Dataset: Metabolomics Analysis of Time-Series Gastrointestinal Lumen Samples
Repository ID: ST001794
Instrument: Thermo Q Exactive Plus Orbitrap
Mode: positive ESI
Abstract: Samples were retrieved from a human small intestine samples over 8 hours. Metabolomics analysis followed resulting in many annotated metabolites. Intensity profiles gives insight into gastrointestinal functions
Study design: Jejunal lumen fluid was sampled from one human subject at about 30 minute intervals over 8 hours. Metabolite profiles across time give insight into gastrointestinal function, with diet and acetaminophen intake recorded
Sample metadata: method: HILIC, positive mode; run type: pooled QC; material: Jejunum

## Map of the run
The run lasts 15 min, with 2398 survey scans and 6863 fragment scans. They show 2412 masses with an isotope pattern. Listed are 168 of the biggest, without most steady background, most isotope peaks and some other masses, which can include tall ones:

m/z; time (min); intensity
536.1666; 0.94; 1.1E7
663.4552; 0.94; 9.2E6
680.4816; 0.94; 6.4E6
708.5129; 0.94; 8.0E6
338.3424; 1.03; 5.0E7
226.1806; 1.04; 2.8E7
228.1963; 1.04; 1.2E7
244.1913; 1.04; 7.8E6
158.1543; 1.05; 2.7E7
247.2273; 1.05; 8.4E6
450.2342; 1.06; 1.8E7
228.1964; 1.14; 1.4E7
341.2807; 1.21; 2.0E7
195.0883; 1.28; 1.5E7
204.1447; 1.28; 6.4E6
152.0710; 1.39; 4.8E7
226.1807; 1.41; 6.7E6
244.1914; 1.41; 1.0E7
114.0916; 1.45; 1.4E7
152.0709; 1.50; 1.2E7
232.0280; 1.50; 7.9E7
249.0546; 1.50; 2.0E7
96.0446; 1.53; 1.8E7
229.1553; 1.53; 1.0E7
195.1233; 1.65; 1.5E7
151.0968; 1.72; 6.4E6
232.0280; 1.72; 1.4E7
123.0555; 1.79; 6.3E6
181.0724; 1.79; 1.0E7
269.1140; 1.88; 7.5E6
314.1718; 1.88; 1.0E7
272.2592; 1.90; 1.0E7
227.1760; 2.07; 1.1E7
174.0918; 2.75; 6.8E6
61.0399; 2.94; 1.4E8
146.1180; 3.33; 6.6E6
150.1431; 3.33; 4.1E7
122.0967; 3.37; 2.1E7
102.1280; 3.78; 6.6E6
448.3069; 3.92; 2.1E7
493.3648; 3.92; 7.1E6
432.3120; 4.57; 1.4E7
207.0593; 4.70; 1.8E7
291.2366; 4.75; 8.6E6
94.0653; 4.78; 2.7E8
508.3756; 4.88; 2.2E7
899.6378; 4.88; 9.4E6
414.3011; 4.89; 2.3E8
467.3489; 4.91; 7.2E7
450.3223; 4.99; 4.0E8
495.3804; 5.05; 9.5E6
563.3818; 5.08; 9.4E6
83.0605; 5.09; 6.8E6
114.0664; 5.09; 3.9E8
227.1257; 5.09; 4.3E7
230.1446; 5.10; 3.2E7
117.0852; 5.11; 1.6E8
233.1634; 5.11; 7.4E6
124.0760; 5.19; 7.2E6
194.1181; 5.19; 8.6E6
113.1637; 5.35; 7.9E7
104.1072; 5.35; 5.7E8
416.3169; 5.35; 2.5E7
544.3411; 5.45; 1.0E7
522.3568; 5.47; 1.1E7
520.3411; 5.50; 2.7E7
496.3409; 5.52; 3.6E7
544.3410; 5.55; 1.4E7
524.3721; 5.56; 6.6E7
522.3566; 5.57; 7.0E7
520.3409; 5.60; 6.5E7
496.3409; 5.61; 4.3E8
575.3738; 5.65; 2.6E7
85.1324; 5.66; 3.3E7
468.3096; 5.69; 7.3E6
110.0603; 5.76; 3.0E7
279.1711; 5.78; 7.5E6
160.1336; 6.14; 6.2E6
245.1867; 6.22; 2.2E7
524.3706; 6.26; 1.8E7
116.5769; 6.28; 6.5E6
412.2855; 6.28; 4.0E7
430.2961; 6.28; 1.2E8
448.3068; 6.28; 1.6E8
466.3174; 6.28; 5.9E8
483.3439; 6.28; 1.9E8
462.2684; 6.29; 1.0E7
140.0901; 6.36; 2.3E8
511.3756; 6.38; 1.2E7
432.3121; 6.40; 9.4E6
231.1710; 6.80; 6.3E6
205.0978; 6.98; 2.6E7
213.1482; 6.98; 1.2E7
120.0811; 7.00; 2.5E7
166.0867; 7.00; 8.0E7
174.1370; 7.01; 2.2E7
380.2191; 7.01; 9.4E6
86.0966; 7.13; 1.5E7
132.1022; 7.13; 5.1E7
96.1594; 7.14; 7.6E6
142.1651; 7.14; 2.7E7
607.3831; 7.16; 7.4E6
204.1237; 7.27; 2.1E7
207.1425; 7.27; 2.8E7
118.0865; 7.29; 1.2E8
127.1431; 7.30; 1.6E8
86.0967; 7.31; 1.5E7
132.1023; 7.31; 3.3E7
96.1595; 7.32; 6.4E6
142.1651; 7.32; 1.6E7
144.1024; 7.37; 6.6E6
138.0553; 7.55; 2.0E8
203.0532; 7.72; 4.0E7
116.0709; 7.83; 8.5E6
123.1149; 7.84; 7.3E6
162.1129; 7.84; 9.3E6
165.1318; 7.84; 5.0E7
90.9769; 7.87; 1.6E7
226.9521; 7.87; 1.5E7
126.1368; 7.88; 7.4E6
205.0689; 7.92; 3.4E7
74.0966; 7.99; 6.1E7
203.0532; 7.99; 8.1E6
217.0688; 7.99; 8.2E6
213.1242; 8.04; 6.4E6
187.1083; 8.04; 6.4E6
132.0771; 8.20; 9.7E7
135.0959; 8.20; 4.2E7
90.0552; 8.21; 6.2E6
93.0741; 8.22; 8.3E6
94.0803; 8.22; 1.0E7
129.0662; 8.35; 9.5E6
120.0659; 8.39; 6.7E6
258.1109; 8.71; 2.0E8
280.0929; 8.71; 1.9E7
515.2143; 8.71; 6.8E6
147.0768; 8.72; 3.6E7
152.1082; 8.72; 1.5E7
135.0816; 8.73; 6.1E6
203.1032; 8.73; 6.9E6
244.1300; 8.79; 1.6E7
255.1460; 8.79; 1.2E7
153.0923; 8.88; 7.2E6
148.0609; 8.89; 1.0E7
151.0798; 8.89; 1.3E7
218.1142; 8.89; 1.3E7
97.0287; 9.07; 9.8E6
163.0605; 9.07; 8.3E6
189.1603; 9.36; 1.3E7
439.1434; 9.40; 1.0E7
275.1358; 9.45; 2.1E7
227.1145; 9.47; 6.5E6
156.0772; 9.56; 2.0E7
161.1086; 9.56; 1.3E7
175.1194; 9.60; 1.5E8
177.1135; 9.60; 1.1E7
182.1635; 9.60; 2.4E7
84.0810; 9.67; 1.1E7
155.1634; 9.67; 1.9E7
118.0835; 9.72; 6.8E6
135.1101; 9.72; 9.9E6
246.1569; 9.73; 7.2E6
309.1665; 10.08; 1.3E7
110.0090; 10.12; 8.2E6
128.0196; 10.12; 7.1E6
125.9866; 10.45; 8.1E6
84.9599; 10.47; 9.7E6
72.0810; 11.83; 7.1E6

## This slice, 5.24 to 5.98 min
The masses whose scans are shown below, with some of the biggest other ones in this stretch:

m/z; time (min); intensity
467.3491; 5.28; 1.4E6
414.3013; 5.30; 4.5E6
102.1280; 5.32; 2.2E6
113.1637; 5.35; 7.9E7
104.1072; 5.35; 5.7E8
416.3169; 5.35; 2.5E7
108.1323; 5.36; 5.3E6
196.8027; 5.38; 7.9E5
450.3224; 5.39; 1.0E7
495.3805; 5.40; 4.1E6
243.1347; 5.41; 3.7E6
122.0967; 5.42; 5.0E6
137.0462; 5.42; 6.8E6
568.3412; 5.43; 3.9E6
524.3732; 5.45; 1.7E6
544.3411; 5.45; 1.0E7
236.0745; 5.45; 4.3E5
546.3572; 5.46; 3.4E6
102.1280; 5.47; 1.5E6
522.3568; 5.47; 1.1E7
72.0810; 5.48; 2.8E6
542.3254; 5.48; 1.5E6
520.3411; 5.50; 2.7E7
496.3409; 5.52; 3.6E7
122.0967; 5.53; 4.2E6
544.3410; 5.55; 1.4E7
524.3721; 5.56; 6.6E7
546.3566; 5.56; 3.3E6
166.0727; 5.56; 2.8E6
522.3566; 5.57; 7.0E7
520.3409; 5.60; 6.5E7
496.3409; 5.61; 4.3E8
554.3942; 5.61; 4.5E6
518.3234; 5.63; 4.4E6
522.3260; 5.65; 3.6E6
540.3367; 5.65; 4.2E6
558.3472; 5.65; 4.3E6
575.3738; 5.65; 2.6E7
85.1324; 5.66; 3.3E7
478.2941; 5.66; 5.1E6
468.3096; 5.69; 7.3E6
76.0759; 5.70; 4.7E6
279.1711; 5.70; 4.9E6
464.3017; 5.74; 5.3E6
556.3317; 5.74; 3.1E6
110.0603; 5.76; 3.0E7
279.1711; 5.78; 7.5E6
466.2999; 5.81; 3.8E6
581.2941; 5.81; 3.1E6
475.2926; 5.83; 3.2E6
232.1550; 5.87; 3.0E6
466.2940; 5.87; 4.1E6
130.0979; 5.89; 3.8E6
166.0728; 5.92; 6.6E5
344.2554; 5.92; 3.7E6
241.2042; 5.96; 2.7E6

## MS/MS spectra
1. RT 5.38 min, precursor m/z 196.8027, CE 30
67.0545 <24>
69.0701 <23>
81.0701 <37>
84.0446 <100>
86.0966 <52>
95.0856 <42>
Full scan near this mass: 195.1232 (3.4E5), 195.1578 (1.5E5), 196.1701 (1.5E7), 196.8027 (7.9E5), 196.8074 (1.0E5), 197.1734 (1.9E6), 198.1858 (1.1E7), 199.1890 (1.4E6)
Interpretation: No confident match or formula. The spectrum may be mixed.

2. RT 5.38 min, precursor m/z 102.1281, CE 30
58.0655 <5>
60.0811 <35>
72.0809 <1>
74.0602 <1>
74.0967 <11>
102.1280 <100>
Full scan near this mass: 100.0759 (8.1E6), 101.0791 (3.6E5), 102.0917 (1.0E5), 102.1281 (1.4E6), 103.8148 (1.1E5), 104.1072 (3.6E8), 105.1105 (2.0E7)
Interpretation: Composition C6H16N+; not identified further. Estimated probability 1.00. Class: Organonitrogen compounds.
Peak assignments: 102.1280 precursor; 74.0967 C4H12N+ (loss of C2H4); 60.0811 C3H10N+ (loss of C3H6); 58.0655 C3H8N+ (loss of C3H8)

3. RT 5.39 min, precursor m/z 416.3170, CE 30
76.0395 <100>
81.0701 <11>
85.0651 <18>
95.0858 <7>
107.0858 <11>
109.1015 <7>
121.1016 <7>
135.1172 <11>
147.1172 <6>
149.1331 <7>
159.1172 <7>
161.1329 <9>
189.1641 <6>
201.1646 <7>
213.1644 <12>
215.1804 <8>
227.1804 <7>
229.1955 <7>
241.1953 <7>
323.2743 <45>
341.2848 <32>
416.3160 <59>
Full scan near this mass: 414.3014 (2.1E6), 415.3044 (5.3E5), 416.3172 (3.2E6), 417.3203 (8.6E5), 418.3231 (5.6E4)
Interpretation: Composition C26H42NO3+; not identified further. Estimated probability 1.00. Class: Steroids and steroid derivatives.
Peak assignments: 416.3160 precursor; 341.2848 C24H37O+ (loss of C2H5NO2); 323.2743 C24H35+ (loss of C2H7NO3); 241.1953 C18H25+; 229.1955 C17H25+; 227.1804 C17H23+; 215.1804 C16H23+; 213.1644 C16H21+; 201.1646 C15H21+; 189.1641 C14H21+; 161.1329 C12H17+; 159.1172 C12H15+; 149.1331 C11H17+; 147.1172 C11H15+; 135.1172 C10H15+; 121.1016 C9H13+; 109.1015 C8H13+; 107.0858 C8H11+; 95.0858 C7H11+; 85.0651 C5H9O+; 81.0701 C6H9+; 76.0395 C2H6NO2+

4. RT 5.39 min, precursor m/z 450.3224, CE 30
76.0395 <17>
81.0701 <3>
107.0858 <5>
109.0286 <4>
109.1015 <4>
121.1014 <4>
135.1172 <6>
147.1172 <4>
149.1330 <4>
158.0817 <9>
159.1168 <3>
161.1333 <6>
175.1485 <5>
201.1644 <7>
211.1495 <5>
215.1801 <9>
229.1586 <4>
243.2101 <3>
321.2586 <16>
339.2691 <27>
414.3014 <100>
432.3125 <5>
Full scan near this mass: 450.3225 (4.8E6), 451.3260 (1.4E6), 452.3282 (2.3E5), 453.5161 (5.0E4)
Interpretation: [M+H]+, C26H43NO5, C1CC2(C)C(C(C)CCC(=O)NCC(=O)O)CCC2C2C(O)CC3CC(O)CCC3(C)C12, Glycoursodeoxycholic acid [level 2] The isomer glycodeoxycholic acid (CC(CCC(=O)NCC(=O)O)C1CCC2C3CCC4CC(O)CCC4(C)C3CC(O)C12C) fits about as well. Belongs to Lipids and lipid-like molecules > Steroids and steroid derivatives.
Peak assignments: 432.3125 C26H42NO4+ (loss of H2O); 414.3014 C26H40NO3+ (loss of 2 H2O); 339.2691 C24H35O+; 321.2586 C24H33+; 229.1586 C16H21O+; 215.1801 C16H23+; 211.1495 C16H19+; 201.1644 C15H21+; 175.1485 C13H19+; 161.1333 C12H17+; 159.1168 C12H15+; 158.0817 C7H12NO3+; 149.1330 C11H17+; 147.1172 C11H15+; 135.1172 C10H15+; 121.1014 C9H13+; 109.1015 C8H13+; 107.0858 C8H11+; 81.0701 C6H9+; 76.0395 C2H6NO2+

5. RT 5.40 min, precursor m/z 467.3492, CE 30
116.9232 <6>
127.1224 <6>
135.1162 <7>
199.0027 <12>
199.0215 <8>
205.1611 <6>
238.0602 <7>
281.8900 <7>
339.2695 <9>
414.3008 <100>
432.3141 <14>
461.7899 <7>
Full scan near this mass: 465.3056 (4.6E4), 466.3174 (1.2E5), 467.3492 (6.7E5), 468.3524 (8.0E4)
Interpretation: [M+NH4]+ of C26H43NO5: glycodeoxycholic acid, CC(CCC(=O)NCC(=O)O)C1CCC2C3CCC4CC(O)CCC4(C)C3CC(O)C12C, or an isomer much like it. Estimated probability 1.00. Class: Steroids and steroid derivatives.
Chance of each structure for C26H43NO5 [M+NH4]+: glycodeoxycholic acid, CC(CCC(=O)NCC(=O)O)C1CCC2C3CCC4CC(O)CCC4(C)C3CC(O)C12C (0.42); Glycohyodeoxycholic acid, CC(CCC(=O)NCC(=O)O)C1CCC2C3CC(O)C4CC(O)CCC4(C)C3CCC12C (0.04); not listed (0.54)
Peak assignments: 414.3008 C26H40NO3+ (loss of 2 H2O + NH3); 339.2695 C24H35O+; 135.1162 C10H15+; 127.1224 C7H15N2+

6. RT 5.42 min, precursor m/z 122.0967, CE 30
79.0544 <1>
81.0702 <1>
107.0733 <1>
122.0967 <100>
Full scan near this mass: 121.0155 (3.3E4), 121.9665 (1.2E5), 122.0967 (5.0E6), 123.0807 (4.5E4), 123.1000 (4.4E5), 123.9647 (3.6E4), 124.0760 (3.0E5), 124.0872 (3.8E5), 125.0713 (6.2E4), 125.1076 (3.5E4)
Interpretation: Composition C8H12N+; not identified further. Estimated probability 1.00.
Peak assignments: 122.0967 precursor; 107.0733 C7H9N+•; 81.0702 C6H9+ (loss of C2H3N); 79.0544 C6H7+ (loss of C2H5N)

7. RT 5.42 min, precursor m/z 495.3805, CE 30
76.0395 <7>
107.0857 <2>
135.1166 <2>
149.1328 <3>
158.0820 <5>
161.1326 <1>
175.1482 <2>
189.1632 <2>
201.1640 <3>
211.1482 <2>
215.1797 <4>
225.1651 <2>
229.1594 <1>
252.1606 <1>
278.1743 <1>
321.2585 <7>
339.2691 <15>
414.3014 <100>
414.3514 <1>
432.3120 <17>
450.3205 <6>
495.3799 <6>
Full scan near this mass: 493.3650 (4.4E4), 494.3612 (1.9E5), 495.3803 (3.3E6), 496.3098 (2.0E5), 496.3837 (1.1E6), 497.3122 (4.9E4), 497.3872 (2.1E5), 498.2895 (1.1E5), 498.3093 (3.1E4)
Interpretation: Likely formula C28H47NO5 ([M+NH4]+, ion C28H51N2O5+). Estimated probability 0.74. Class: Steroids and steroid derivatives.
Chance of each structure for C28H47NO5 [M+NH4]+: CCOC(=O)CNC(=O)CCC(C)C1CCC2C3CCC4CC(O)CCC4(C)C3CC(O)C12C (0.06); CCOC(=O)CNC(=O)CCC(C)C1CCC2C3C(O)CC4CC(O)CCC4(C)C3CCC12C (0.06); CCOC1CCC2(C)C(C1)CC(O)C1C2CCC2(C)C(C(C)CCC(=O)NCC(=O)O)CCC12 (in silico) (0.03); not listed (0.85)
Peak assignments: 495.3799 precursor; 432.3120 C26H42NO4+; 414.3014 C26H40NO3+; 158.0820 C7H12NO3+; 76.0395 C2H6NO2+

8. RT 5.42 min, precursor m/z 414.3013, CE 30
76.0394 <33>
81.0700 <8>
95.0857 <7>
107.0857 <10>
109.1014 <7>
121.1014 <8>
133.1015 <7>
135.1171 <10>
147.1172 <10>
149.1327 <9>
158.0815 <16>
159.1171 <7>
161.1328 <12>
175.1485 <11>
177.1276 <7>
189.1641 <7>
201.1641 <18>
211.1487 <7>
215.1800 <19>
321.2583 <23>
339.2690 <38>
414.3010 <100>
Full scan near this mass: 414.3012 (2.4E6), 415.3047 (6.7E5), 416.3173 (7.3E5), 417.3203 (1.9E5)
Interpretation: Composition C26H40NO3+; not identified further. Estimated probability 1.00. Class: Steroids and steroid derivatives. May be an in-source fragment.
Peak assignments: 414.3010 precursor; 339.2690 C24H35O+ (loss of C2H5NO2); 321.2583 C24H33+ (loss of C2H7NO3); 215.1800 C16H23+; 211.1487 C16H19+; 201.1641 C15H21+; 189.1641 C14H21+; 177.1276 C12H17O+; 175.1485 C13H19+; 161.1328 C12H17+; 159.1171 C12H15+; 158.0815 C7H12NO3+; 149.1327 C11H17+; 147.1172 C11H15+; 135.1171 C10H15+; 133.1015 C10H13+; 121.1014 C9H13+; 109.1014 C8H13+; 107.0857 C8H11+; 95.0857 C7H11+; 81.0700 C6H9+; 76.0394 C2H6NO2+

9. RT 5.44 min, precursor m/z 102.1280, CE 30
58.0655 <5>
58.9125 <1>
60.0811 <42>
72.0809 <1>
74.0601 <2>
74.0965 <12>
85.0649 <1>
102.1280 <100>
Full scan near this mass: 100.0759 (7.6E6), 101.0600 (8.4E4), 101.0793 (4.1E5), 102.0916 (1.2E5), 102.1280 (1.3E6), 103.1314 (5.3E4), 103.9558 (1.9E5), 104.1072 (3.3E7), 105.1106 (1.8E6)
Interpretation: Composition C6H16N+; not identified further. Estimated probability 1.00. Class: Organonitrogen compounds.
Peak assignments: 102.1280 precursor; 74.0965 C4H12N+ (loss of C2H4); 60.0811 C3H10N+ (loss of C3H6); 58.0655 C3H8N+ (loss of C3H8)

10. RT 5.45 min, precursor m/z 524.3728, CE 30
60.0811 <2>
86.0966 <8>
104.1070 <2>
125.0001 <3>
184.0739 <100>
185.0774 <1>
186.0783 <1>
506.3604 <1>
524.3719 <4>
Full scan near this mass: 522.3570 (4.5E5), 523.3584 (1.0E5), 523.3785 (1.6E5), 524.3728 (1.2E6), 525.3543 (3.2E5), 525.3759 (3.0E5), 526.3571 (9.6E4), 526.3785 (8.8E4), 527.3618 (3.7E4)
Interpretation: Composition C26H55NO7P+; not identified further. Estimated probability 1.00. Class: Glycerophospholipids.
Peak assignments: 524.3719 precursor; 184.0739 C5H15NO4P+; 86.0966 C5H12N+

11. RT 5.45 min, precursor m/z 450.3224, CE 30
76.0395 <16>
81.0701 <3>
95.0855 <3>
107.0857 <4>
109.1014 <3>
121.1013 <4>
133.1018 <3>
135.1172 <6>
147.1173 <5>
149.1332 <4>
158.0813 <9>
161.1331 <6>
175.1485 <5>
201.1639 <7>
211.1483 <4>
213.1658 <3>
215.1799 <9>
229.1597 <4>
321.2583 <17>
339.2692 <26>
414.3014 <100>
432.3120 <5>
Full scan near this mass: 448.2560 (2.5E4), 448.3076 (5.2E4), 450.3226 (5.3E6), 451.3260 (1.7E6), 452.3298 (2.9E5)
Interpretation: Glycoursodeoxycholic acid, C26H43NO5, [M+H]+, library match (level 2). SMILES C1CC2C(C(O)CC3CC(O)CCC32C)C2CCC(C(C)CCC(=O)NCC(=O)O)C12C The isomer glycodeoxycholic acid (CC(CCC(=O)NCC(=O)O)C1CCC2C3CCC4CC(O)CCC4(C)C3CC(O)C12C) fits about as well. Compound class: Lipids and lipid-like molecules / Steroids and steroid derivatives.
Peak assignments: 432.3120 C26H42NO4+ (loss of H2O); 414.3014 C26H40NO3+ (loss of 2 H2O); 339.2692 C24H35O+; 321.2583 C24H33+; 229.1597 C16H21O+; 215.1799 C16H23+; 211.1483 C16H19+; 201.1639 C15H21+; 175.1485 C13H19+; 161.1331 C12H17+; 158.0813 C7H12NO3+; 149.1332 C11H17+; 147.1173 C11H15+; 135.1172 C10H15+; 133.1018 C10H13+; 121.1013 C9H13+; 109.1014 C8H13+; 107.0857 C8H11+; 95.0855 C7H11+; 81.0701 C6H9+; 76.0395 C2H6NO2+

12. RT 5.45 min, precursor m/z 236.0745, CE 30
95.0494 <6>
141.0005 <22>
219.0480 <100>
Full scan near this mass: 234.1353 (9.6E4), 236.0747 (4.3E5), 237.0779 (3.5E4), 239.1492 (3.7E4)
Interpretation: C12H10O2S, seen as [M+NH4]+; assigned to Diphenylsulfone, O=S(=O)(c1ccccc1)c1ccccc1. Estimated probability 0.95. Class: Benzene and substituted derivatives.
Chance of each structure for C12H10O2S [M+NH4]+: Diphenylsulfone, O=S(=O)(c1ccccc1)c1ccccc1 (0.95); not listed (0.05)
Peak assignments: 219.0480 C12H11O2S+ (loss of NH3); 141.0005 C6H5O2S+ (loss of C6H9N); 95.0494 C6H7O+

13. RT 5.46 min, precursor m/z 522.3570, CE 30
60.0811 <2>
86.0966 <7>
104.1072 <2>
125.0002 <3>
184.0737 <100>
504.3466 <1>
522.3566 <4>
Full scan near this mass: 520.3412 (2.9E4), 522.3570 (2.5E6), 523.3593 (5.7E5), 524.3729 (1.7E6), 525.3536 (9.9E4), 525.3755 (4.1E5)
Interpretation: Composition C26H53NO7P+; not identified further. Estimated probability 1.00. Class: Glycerophospholipids.
Peak assignments: 522.3566 precursor; 184.0737 C5H15NO4P+; 86.0966 C5H12N+

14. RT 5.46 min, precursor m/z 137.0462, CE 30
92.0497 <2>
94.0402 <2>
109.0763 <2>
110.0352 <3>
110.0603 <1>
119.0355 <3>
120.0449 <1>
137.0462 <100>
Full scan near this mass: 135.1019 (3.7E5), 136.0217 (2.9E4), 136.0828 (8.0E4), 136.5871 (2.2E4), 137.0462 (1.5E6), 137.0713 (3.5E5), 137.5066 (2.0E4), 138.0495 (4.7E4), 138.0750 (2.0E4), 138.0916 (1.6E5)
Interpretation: Likely formula C5H4N4O ([M+H]+, ion C5H5N4O+). Estimated probability 0.96.
Chance of each structure for C5H4N4O [M+H]+: Hypoxanthine, Oc1ncnc2nc[nH]c12 (0.35); Allopurinol, Oc1ncnc2n[nH]cc12 (0.08); 9-hydroxypurine, On1cnc2cncnc21 (0.04); not listed (0.53)
Peak assignments: 137.0462 precursor; 119.0355 C5H3N4+ (loss of H2O); 110.0352 C4H4N3O+ (loss of HCN); 94.0402 C4H4N3+ (loss of HNCO)

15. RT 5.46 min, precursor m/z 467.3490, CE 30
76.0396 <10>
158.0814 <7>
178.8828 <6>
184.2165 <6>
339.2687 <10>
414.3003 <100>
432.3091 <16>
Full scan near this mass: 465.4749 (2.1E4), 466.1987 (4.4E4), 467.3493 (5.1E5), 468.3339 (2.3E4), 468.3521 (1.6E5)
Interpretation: Likely formula C26H43NO5 ([M+NH4]+, ion C26H47N2O5+). Estimated probability 0.96.
Chance of each structure for C26H43NO5 [M+NH4]+: Glycohyodeoxycholic acid, CC(CCC(=O)NCC(=O)O)C1CCC2C3CC(O)C4CC(O)CCC4(C)C3CCC12C (0.10); Glycoursodeoxycholic acid, CC(CCC(=O)NCC(=O)O)C1CCC2C3C(O)CC4CC(O)CCC4(C)C3CCC12C (0.09); glycodeoxycholic acid, CC(CCC(=O)NCC(=O)O)C1CCC2C3CCC4CC(O)CCC4(C)C3CC(O)C12C (0.07); not listed (0.74)
Peak assignments: 414.3003 C26H40NO3+ (loss of 2 H2O + NH3); 339.2687 C24H35O+; 158.0814 C7H12NO3+; 76.0396 C2H6NO2+

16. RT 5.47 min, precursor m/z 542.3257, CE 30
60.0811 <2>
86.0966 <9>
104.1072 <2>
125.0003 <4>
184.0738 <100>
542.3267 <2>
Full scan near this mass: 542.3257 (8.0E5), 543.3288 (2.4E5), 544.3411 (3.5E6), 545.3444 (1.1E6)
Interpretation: Level 3: LPC 20:5 | C28H48NO7P | [M+H]+. The chain is known only by its carbons and double bonds.
Peak assignments: 542.3267 precursor; 184.0738 C5H15NO4P+; 125.0003 C2H6O4P+; 86.0966 C5H12N+

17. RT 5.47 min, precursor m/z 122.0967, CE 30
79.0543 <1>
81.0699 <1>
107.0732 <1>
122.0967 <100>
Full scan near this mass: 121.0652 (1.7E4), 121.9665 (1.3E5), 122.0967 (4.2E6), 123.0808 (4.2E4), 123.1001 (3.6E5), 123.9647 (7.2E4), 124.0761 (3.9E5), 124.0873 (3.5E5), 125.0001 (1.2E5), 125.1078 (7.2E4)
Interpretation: Composition C8H12N+; not identified further. Estimated probability 1.00.
Peak assignments: 122.0967 precursor; 107.0732 C7H9N+•; 81.0699 C6H9+ (loss of C2H3N); 79.0543 C6H7+ (loss of C2H5N)

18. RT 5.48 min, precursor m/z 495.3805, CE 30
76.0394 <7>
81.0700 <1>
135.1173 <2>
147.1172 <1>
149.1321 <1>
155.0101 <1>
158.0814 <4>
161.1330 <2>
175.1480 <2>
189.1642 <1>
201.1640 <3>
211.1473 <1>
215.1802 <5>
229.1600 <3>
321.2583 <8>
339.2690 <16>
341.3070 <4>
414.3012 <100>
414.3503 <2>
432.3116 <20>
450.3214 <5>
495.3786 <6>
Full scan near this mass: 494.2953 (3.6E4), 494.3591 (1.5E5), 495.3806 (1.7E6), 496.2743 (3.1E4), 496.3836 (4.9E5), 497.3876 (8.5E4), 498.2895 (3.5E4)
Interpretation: Likely formula C28H47NO5 ([M+NH4]+, ion C28H51N2O5+). Estimated probability 0.74. Class: Steroids and steroid derivatives.
Chance of each structure for C28H47NO5 [M+NH4]+: CCOC(=O)CNC(=O)CCC(C)C1CCC2C3CCC4CC(O)CCC4(C)C3CC(O)C12C (0.06); CCOC(=O)CNC(=O)CCC(C)C1CCC2C3C(O)CC4CC(O)CCC4(C)C3CCC12C (0.06); CCOC1CCC2(C)C(C1)CC(O)C1C2CCC2(C)C(C(C)CCC(=O)NCC(=O)O)CCC12 (in silico) (0.03); not listed (0.85)
Peak assignments: 495.3786 precursor; 450.3214 C26H44NO5+ (loss of C2H7N); 432.3116 C26H42NO4+; 414.3012 C26H40NO3+; 215.1802 C16H23+; 158.0814 C7H12NO3+; 76.0394 C2H6NO2+

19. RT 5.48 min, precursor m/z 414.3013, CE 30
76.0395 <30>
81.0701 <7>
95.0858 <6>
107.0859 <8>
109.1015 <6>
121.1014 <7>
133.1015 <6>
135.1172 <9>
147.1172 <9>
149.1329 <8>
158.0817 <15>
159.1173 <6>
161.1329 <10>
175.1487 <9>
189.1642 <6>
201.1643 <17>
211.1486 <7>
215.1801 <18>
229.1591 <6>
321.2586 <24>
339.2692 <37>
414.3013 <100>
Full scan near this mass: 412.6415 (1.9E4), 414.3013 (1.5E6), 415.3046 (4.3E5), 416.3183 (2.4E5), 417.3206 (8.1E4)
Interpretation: Composition C26H40NO3+; not identified further. Estimated probability 1.00. Class: Steroids and steroid derivatives. May be an in-source fragment.
Peak assignments: 414.3013 precursor; 339.2692 C24H35O+ (loss of C2H5NO2); 321.2586 C24H33+ (loss of C2H7NO3); 229.1591 C16H21O+; 215.1801 C16H23+; 211.1486 C16H19+; 201.1643 C15H21+; 189.1642 C14H21+; 175.1487 C13H19+; 161.1329 C12H17+; 159.1173 C12H15+; 158.0817 C7H12NO3+; 149.1329 C11H17+; 147.1172 C11H15+; 135.1172 C10H15+; 133.1015 C10H13+; 121.1014 C9H13+; 109.1015 C8H13+; 107.0859 C8H11+; 95.0858 C7H11+; 81.0701 C6H9+; 76.0395 C2H6NO2+

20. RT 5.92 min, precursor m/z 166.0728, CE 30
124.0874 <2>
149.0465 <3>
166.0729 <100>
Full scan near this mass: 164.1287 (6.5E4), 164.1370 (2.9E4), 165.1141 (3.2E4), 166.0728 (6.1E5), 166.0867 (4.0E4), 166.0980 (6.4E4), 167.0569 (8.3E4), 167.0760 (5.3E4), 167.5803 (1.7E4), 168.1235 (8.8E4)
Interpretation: Tentatively 1-Methylguanine, Cn1c(N)nc2nc[nH]c2c1=O (C6H7N5O, [M+H]+). This scan alone may not settle the call. Estimated probability 0.63.
Chance of each structure for C6H7N5O [M+H]+: 1-Methylguanine, Cn1c(N)nc2nc[nH]c2c1=O (0.63); not listed (0.37)
Peak assignments: 166.0729 precursor; 149.0465 C6H5N4O+ (loss of NH3)

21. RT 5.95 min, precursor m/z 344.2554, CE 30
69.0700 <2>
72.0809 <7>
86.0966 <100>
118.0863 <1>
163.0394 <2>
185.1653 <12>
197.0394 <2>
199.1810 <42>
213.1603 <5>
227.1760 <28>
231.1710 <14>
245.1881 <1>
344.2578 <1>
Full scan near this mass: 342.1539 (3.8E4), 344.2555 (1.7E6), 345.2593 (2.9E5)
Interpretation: Likely formula C17H33N3O4 ([M+H]+, ion C17H34N3O4+). Estimated probability 0.99.
Chance of each structure for C17H33N3O4 [M+H]+: Ile-Ile-Val, CCC(C)C(N)C(=O)NC(C(=O)NC(C(=O)O)C(C)C)C(C)CC (0.18); Leu-Ile-Val, CCC(C)C(NC(=O)C(N)CC(C)C)C(=O)NC(C(=O)O)C(C)C (0.07); Ile-Leu-Val, CCC(C)C(N)C(=O)NC(CC(C)C)C(=O)NC(C(=O)O)C(C)C (0.07); Leu-Leu-Val, CC(C)CC(N)C(=O)NC(CC(C)C)C(=O)NC(C(=O)O)C(C)C (0.05); not listed (0.63)
Peak assignments: 344.2578 precursor; 231.1710 C11H23N2O3+; 227.1760 C12H23N2O2+; 213.1603 C11H21N2O2+; 199.1810 C11H23N2O+; 185.1653 C10H21N2O+; 86.0966 C5H12N+; 72.0809 C4H10N+

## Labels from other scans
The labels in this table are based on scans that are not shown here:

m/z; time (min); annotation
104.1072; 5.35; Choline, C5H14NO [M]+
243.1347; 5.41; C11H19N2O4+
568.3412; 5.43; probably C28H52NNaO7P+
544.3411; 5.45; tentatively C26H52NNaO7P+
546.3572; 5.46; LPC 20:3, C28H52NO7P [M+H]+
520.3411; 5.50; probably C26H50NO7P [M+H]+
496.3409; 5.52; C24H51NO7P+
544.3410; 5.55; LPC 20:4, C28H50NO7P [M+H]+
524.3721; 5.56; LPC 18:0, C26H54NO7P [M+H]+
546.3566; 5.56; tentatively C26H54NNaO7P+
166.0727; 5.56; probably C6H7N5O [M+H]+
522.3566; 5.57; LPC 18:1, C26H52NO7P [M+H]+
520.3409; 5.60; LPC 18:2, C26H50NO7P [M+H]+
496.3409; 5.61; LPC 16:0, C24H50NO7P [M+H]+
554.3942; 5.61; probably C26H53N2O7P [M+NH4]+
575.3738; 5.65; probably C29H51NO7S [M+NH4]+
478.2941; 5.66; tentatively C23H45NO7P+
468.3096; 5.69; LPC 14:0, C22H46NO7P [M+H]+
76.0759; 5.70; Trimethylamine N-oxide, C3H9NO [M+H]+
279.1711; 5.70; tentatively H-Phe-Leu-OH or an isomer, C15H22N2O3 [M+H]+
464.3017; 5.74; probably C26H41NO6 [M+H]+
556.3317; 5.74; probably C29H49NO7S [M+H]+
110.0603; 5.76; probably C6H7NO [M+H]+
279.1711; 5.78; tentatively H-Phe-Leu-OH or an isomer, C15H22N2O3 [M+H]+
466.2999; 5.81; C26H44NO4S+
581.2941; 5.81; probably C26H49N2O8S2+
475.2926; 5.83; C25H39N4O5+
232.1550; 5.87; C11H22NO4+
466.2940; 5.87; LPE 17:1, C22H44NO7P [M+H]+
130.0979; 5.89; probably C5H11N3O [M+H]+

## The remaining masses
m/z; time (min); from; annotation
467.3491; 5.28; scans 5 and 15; glycodeoxycholic acid or an isomer, C26H43NO5 [M+NH4]+
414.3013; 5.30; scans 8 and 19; C26H40NO3+
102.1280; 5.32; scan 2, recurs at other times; C6H16N+ (perhaps background, or a peak's tail)
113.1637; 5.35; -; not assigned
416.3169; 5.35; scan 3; C26H42NO3+
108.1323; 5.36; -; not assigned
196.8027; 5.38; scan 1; not assigned
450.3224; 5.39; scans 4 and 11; putatively Glycoursodeoxycholic acid or an isomer, C26H43NO5 [M+H]+
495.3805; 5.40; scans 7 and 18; probably C28H47NO5 [M+NH4]+
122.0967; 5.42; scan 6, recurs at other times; C8H12N+ (perhaps background, or a peak's tail)
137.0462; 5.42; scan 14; probably C5H4N4O [M+H]+
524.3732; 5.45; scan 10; C26H55NO7P+
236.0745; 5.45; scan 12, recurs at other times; Diphenylsulfone, C12H10O2S [M+NH4]+, usually a lab contaminant (perhaps background, or a peak's tail)
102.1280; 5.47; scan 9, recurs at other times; C6H16N+ (perhaps background, or a peak's tail)
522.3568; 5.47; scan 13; C26H53NO7P+
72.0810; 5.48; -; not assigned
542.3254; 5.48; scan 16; LPC 20:5, C28H48NO7P [M+H]+
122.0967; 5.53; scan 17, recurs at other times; C8H12N+ (perhaps background, or a peak's tail)
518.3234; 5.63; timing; probably [M+Na]+ of the molecule that gives 496.3409 (LPC 16:0)
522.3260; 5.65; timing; probably [M+H-2H2O]+ of the molecule that gives 575.3738 (C29H51NO7S)
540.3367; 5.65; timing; probably [M+H-H2O]+ of the molecule that gives 575.3738 (C29H51NO7S)
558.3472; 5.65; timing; probably [M+H]+ of the molecule that gives 575.3738 (C29H51NO7S)
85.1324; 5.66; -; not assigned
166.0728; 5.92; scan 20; tentatively 1-Methylguanine, C6H7N5O [M+H]+
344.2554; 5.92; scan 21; probably C17H33N3O4 [M+H]+
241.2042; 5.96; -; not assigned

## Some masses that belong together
- At 5.61 min, 2 masses probably come from one molecule, LPC 16:0 (C24H50NO7P): 496.3409 [M+H]+ and 518.3234 [M+Na]+.
- At 5.65 min, 4 masses probably come from one molecule, C29H51NO7S: 575.3738 [M+NH4]+, 558.3472 [M+H]+, 540.3367 [M+H-H2O]+ and 522.3260 [M+H-2H2O]+.